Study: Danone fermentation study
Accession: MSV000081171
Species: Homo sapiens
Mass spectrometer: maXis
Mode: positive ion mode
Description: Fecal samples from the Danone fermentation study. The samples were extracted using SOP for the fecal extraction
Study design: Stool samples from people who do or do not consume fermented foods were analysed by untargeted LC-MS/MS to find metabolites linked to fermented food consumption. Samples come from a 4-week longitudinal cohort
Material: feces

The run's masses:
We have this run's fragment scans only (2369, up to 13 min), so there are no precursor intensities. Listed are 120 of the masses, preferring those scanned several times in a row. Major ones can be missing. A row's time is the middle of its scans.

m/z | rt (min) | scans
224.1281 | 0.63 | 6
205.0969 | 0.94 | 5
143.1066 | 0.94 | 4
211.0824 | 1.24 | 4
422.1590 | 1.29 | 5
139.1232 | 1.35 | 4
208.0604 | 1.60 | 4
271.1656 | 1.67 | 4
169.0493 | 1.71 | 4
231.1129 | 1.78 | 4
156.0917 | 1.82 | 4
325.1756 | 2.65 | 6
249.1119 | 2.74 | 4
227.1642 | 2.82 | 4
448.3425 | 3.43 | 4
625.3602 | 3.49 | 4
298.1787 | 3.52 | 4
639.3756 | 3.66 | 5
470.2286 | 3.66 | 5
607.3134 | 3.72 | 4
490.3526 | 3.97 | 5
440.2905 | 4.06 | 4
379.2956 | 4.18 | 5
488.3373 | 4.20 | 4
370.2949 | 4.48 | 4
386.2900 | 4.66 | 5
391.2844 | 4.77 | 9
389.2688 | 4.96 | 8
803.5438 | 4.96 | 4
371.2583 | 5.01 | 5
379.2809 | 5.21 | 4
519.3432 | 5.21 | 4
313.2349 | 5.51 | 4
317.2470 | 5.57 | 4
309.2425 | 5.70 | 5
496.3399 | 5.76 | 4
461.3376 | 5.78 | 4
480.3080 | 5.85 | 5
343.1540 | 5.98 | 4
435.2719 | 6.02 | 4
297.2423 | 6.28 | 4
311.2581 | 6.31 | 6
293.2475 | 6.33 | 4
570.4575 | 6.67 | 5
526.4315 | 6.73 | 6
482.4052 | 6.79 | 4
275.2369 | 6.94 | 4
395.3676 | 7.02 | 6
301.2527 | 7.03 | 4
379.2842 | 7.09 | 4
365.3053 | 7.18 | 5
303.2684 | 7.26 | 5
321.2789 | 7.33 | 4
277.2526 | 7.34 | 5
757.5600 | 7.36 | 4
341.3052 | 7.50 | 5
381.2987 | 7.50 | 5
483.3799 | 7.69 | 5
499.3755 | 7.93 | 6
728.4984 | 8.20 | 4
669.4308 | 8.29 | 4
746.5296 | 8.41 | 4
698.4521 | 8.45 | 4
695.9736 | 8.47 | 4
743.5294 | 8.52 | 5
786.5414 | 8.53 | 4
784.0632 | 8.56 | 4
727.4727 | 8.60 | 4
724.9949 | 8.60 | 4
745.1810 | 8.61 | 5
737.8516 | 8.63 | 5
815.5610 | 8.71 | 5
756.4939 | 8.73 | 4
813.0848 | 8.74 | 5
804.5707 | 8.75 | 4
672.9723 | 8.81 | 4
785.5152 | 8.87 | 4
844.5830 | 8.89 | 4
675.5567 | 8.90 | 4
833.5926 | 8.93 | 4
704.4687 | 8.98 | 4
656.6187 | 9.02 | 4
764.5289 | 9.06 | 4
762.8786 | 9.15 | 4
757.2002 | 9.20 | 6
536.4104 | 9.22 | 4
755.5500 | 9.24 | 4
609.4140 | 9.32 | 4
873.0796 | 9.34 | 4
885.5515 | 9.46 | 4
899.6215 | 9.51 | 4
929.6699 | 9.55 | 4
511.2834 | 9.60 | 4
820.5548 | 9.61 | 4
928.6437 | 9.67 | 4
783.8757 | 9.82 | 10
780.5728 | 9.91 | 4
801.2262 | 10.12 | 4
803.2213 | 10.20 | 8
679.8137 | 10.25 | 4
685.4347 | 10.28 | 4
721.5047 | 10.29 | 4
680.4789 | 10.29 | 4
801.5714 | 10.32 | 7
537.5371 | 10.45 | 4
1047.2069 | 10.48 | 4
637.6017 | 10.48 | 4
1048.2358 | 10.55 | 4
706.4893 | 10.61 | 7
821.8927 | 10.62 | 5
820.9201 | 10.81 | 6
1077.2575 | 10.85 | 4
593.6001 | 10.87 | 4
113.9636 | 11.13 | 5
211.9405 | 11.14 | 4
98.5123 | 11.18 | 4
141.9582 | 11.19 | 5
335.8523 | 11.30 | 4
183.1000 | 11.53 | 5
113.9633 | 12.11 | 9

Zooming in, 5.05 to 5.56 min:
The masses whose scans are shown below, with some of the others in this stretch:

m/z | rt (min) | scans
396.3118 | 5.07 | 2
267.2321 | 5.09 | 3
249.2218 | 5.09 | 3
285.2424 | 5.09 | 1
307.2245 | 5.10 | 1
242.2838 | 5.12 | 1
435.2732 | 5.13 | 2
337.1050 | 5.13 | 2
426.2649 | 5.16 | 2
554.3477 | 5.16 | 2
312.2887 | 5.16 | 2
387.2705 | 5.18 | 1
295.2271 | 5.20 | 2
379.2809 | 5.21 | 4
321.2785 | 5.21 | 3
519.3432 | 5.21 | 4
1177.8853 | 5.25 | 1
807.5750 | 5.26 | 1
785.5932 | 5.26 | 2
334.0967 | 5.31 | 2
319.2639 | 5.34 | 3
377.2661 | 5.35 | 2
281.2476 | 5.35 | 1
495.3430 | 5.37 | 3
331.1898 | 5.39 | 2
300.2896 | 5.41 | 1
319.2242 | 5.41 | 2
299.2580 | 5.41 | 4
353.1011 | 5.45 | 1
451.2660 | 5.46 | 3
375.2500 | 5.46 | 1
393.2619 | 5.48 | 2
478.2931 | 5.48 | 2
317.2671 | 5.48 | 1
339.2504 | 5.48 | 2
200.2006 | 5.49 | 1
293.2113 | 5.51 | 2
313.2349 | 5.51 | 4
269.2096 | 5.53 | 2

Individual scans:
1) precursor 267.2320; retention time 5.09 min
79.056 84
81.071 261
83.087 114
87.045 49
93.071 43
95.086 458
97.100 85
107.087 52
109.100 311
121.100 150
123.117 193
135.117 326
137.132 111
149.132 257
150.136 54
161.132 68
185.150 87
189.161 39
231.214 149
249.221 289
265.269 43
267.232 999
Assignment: Composition C17H31O2+; not identified further. (p = 0.99).
Assigned peaks: 81.071 C6H9+; 87.045 C4H7O2+; 93.071 C7H9+; 95.086 C7H11+; 97.100 C7H13+; 109.100 C8H13+; 123.117 C9H15+; 135.117 C10H15+; 137.132 C10H17+; 149.132 C11H17+; 249.221 C17H29O+; 267.232 C17H31O2+ (precursor)

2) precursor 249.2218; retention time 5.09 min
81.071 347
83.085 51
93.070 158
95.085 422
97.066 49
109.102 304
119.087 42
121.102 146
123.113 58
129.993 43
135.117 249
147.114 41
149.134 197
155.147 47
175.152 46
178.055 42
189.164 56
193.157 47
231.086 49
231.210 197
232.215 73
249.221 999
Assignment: Composition C17H29O+; not identified further. (p = 1.00).
Assigned peaks: 81.071 C6H9+; 83.085 C6H11+; 93.070 C7H9+; 95.085 C7H11+; 109.102 C8H13+; 121.102 C9H13+; 135.117 C10H15+; 189.164 C14H21+; 231.210 C17H27+; 249.221 C17H29O+ (precursor)

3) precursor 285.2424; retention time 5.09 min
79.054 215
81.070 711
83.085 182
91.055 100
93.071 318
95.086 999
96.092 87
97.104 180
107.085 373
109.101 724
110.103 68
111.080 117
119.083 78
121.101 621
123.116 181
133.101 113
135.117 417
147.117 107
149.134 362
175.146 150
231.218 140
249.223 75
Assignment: Composition C17H33O3+; not identified further. (p = 0.99).
Assigned peaks: 79.054 C6H7+; 81.070 C6H9+; 83.085 C6H11+; 91.055 C7H7+; 95.086 C7H11+; 107.085 C8H11+; 109.101 C8H13+; 111.080 C7H11O+; 121.101 C9H13+; 123.116 C9H15+; 133.101 C10H13+; 135.117 C10H15+; 147.117 C11H15+

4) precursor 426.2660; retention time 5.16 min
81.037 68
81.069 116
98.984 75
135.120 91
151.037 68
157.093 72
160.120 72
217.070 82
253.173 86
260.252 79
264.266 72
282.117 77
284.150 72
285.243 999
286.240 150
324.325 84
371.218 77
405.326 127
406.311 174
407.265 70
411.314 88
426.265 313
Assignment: Small ions: 81.069 C6H9+.

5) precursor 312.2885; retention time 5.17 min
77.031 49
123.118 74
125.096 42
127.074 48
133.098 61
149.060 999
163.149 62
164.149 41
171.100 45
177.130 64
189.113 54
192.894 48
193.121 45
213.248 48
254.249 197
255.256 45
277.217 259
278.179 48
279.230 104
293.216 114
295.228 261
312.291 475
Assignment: Composition C19H38NO2+; not identified further. A better scan would help confirm this.

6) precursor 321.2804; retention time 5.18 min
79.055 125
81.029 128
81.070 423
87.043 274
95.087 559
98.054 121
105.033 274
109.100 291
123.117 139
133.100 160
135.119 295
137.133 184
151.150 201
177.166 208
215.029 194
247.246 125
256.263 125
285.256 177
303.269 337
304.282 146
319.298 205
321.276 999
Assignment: Losses from the precursor: H2O to 303.269. Small ions: 123.117 C9H15+, 81.070 C6H9+.

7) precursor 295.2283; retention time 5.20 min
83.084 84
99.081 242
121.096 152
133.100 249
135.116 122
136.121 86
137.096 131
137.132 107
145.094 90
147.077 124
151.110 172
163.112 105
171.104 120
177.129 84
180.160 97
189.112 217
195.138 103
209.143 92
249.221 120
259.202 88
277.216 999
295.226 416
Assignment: Small ions: 137.096 C9H13O+, 99.081 C6H11O+.

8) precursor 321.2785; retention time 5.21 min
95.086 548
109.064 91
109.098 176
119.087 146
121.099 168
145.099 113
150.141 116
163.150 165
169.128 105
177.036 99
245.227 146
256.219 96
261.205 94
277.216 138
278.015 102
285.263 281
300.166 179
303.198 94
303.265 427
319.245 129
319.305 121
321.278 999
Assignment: [M+H]+ of C21H36O2; best candidate, uncertain: pregnanediol, CC(O)C1CCC2C3CCC4CC(O)CCC4(C)C3CCC12C.

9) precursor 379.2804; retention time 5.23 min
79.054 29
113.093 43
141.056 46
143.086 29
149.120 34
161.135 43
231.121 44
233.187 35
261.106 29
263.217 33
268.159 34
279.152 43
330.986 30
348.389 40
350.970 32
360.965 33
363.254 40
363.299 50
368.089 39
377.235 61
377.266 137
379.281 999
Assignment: Small ions: 143.086 C11H11+, 79.054 C6H7+.

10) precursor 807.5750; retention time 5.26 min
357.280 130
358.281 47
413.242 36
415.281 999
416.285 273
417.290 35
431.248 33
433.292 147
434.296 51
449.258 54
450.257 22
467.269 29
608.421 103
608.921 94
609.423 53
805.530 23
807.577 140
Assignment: Composition C48H80NaO8+; not identified further. A better scan would help confirm this. (p = 0.95).
Assigned peaks: 357.280 C24H37O2+; 415.281 C24H40NaO4+; 433.292 C24H42NaO5+; 807.577 C48H80NaO8+ (precursor)

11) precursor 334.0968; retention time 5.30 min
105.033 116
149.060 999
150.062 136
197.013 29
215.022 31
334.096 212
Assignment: Unknown.

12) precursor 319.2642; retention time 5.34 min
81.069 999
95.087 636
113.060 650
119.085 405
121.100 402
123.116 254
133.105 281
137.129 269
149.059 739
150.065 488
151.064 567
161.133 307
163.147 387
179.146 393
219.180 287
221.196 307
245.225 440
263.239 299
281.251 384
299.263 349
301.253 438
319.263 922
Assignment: Ion formula probably C21H35O2+. This ion alone may not settle the call.

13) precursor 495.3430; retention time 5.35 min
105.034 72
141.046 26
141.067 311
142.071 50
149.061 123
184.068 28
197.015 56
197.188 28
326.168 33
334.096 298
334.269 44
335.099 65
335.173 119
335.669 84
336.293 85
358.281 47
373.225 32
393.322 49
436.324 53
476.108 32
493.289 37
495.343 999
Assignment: Ion formula probably C27H47N2O6+. A better scan would help confirm this.

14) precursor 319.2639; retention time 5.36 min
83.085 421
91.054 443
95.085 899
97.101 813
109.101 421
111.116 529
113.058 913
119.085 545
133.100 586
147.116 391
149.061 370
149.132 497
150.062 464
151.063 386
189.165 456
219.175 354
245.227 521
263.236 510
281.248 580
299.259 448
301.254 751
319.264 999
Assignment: Ion formula probably C21H35O2+. A better scan would help confirm this.

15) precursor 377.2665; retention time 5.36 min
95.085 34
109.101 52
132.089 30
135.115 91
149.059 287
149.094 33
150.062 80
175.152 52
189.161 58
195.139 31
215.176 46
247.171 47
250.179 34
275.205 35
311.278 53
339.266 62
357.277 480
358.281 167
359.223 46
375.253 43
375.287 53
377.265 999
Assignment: Small ions: 109.101 C8H13+, 95.085 C7H11+.

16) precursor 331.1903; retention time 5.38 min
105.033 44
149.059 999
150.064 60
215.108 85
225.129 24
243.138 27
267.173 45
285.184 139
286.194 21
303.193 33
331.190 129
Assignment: [M+H]+ of C20H26O4; best candidate, uncertain: Carnosol, CC(C)c1cc2c(c(O)c1O)C13CCCC(C)(C)C1CC2OC3=O. (p = 0.59).
Possible structures for C20H26O4 [M+H]+ (probability): Carnosol, CC(C)c1cc2c(c(O)c1O)C13CCCC(C)(C)C1CC2OC3=O (0.59); CC(C)c1cc(O)c2c(c1O)C1CC3C(C)(C)CCCC23C(=O)O1 (0.13); CC(C)C1=CC(=O)C2=C(CCC3C(C)(C(=O)O)CCCC23C)C1=O (0.06); CC(C)c1c(O)cc2c(c1O)C1CC3C(C)(C)CCCC23C(=O)O1 (0.05); other (0.17)
Assigned peaks: 105.033 C7H5O+; 149.059 C9H9O2+; 267.173 C19H23O+; 285.184 C19H25O2+; 331.190 C20H27O4+ (precursor)

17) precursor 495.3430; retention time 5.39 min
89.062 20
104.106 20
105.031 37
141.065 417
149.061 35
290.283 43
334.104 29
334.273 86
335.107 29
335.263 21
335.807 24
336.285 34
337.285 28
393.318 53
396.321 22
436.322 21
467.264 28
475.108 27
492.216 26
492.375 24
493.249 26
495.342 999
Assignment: Ion formula probably C27H47N2O6+. (p = 0.66).
Assigned peaks: 141.065 C6H9N2O2+; 290.283 C20H36N+; 334.273 C21H36NO2+; 337.285 C20H37N2O2+; 495.342 C27H47N2O6+ (precursor)

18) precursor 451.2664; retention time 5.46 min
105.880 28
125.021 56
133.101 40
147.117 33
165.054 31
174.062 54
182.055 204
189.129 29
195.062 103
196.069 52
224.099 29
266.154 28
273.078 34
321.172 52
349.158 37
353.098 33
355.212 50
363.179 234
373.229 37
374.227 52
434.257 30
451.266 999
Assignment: Small ions: 147.117 C11H15+, 133.101 C10H13+.

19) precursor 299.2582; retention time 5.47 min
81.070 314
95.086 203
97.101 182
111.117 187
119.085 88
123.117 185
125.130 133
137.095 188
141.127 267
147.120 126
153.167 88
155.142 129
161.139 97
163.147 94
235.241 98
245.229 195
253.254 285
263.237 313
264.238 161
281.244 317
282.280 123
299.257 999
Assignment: Composition C18H35O3+; not identified further. A better scan would help confirm this. (p = 0.98).
Possible structures for C18H34O3 [M+H]+ (probability): FA 18:1+1O, CCCCCCCCC1OC1CCCCCCCC(=O)O (0.23); 10-Oxooctadecanoic acid, CCCCCCCCC(=O)CCCCCCCCC(=O)O (0.04); other (0.73)
Assigned peaks: 81.070 C6H9+; 95.086 C7H11+; 97.101 C7H13+; 111.117 C8H15+; 119.085 C9H11+; 123.117 C9H15+; 137.095 C9H13O+; 141.127 C9H17O+; 163.147 C12H19+; 235.241 C17H31+; 263.237 C18H31O+; 299.257 C18H35O3+ (precursor)

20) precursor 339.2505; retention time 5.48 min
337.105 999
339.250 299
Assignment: Ion formula probably C18H36NaO4+. Some main peaks are unassigned, so the spectrum may be mixed.

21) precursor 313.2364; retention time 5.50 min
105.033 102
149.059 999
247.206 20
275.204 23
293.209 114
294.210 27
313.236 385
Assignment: Ion formula probably C18H33O4+. A better scan would help confirm this. (p = 0.84).
Assigned peaks: 105.033 C7H5O+; 149.059 C9H9O2+; 313.236 C18H33O4+ (precursor)

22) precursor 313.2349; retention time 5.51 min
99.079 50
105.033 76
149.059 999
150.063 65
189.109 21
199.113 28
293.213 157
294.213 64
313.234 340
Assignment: Composition C16H34NaO4+; not identified further. This ion alone may not settle the call.

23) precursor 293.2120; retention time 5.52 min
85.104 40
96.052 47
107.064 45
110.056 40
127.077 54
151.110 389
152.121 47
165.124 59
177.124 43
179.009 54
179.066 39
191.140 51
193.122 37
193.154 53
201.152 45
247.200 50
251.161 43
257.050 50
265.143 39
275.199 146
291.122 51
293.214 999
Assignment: No annotation.

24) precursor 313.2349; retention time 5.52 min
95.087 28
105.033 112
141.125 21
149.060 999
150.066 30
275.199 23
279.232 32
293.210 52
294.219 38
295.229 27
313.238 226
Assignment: Composition C16H34NaO4+; not identified further. This ion alone may not settle the call.

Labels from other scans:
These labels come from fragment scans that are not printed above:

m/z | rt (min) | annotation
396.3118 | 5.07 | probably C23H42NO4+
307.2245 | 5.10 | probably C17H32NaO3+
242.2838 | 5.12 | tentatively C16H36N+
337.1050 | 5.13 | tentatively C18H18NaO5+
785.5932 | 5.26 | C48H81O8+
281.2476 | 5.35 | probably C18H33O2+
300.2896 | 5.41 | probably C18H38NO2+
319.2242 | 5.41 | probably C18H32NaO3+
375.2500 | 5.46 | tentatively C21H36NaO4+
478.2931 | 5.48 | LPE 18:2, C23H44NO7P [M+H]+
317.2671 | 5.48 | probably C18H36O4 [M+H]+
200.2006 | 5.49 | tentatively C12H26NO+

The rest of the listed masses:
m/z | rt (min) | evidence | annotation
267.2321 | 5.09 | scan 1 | C17H31O2+
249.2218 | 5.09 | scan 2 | C17H29O+
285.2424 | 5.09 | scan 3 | C17H33O3+
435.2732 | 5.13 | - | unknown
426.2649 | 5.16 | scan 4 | unknown
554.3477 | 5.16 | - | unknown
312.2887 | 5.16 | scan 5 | probably C19H38NO2+
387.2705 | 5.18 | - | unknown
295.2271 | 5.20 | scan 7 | unknown
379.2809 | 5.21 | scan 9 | unknown
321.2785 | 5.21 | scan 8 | tentatively pregnanediol, C21H36O2 [M+H]+
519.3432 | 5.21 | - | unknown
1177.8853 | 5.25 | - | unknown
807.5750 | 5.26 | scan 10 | probably C48H80NaO8+
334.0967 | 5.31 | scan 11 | unknown
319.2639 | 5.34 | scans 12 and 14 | tentatively C21H35O2+
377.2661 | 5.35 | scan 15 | unknown
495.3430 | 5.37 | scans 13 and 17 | tentatively C27H47N2O6+
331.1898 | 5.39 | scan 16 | tentatively Carnosol, C20H26O4 [M+H]+
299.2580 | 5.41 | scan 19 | probably C18H35O3+
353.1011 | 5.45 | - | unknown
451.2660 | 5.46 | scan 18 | unknown
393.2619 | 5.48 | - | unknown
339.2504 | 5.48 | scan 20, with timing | probably [M+Na]+ of the molecule that gives 317.2671 (C18H36O4)
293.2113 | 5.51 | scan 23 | unknown
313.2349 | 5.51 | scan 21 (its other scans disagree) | tentatively C18H33O4+
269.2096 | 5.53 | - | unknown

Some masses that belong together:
- At 5.48 min, 2 masses probably come from one molecule, C18H36O4: 317.2671 [M+H]+ and 339.2504 [M+Na]+.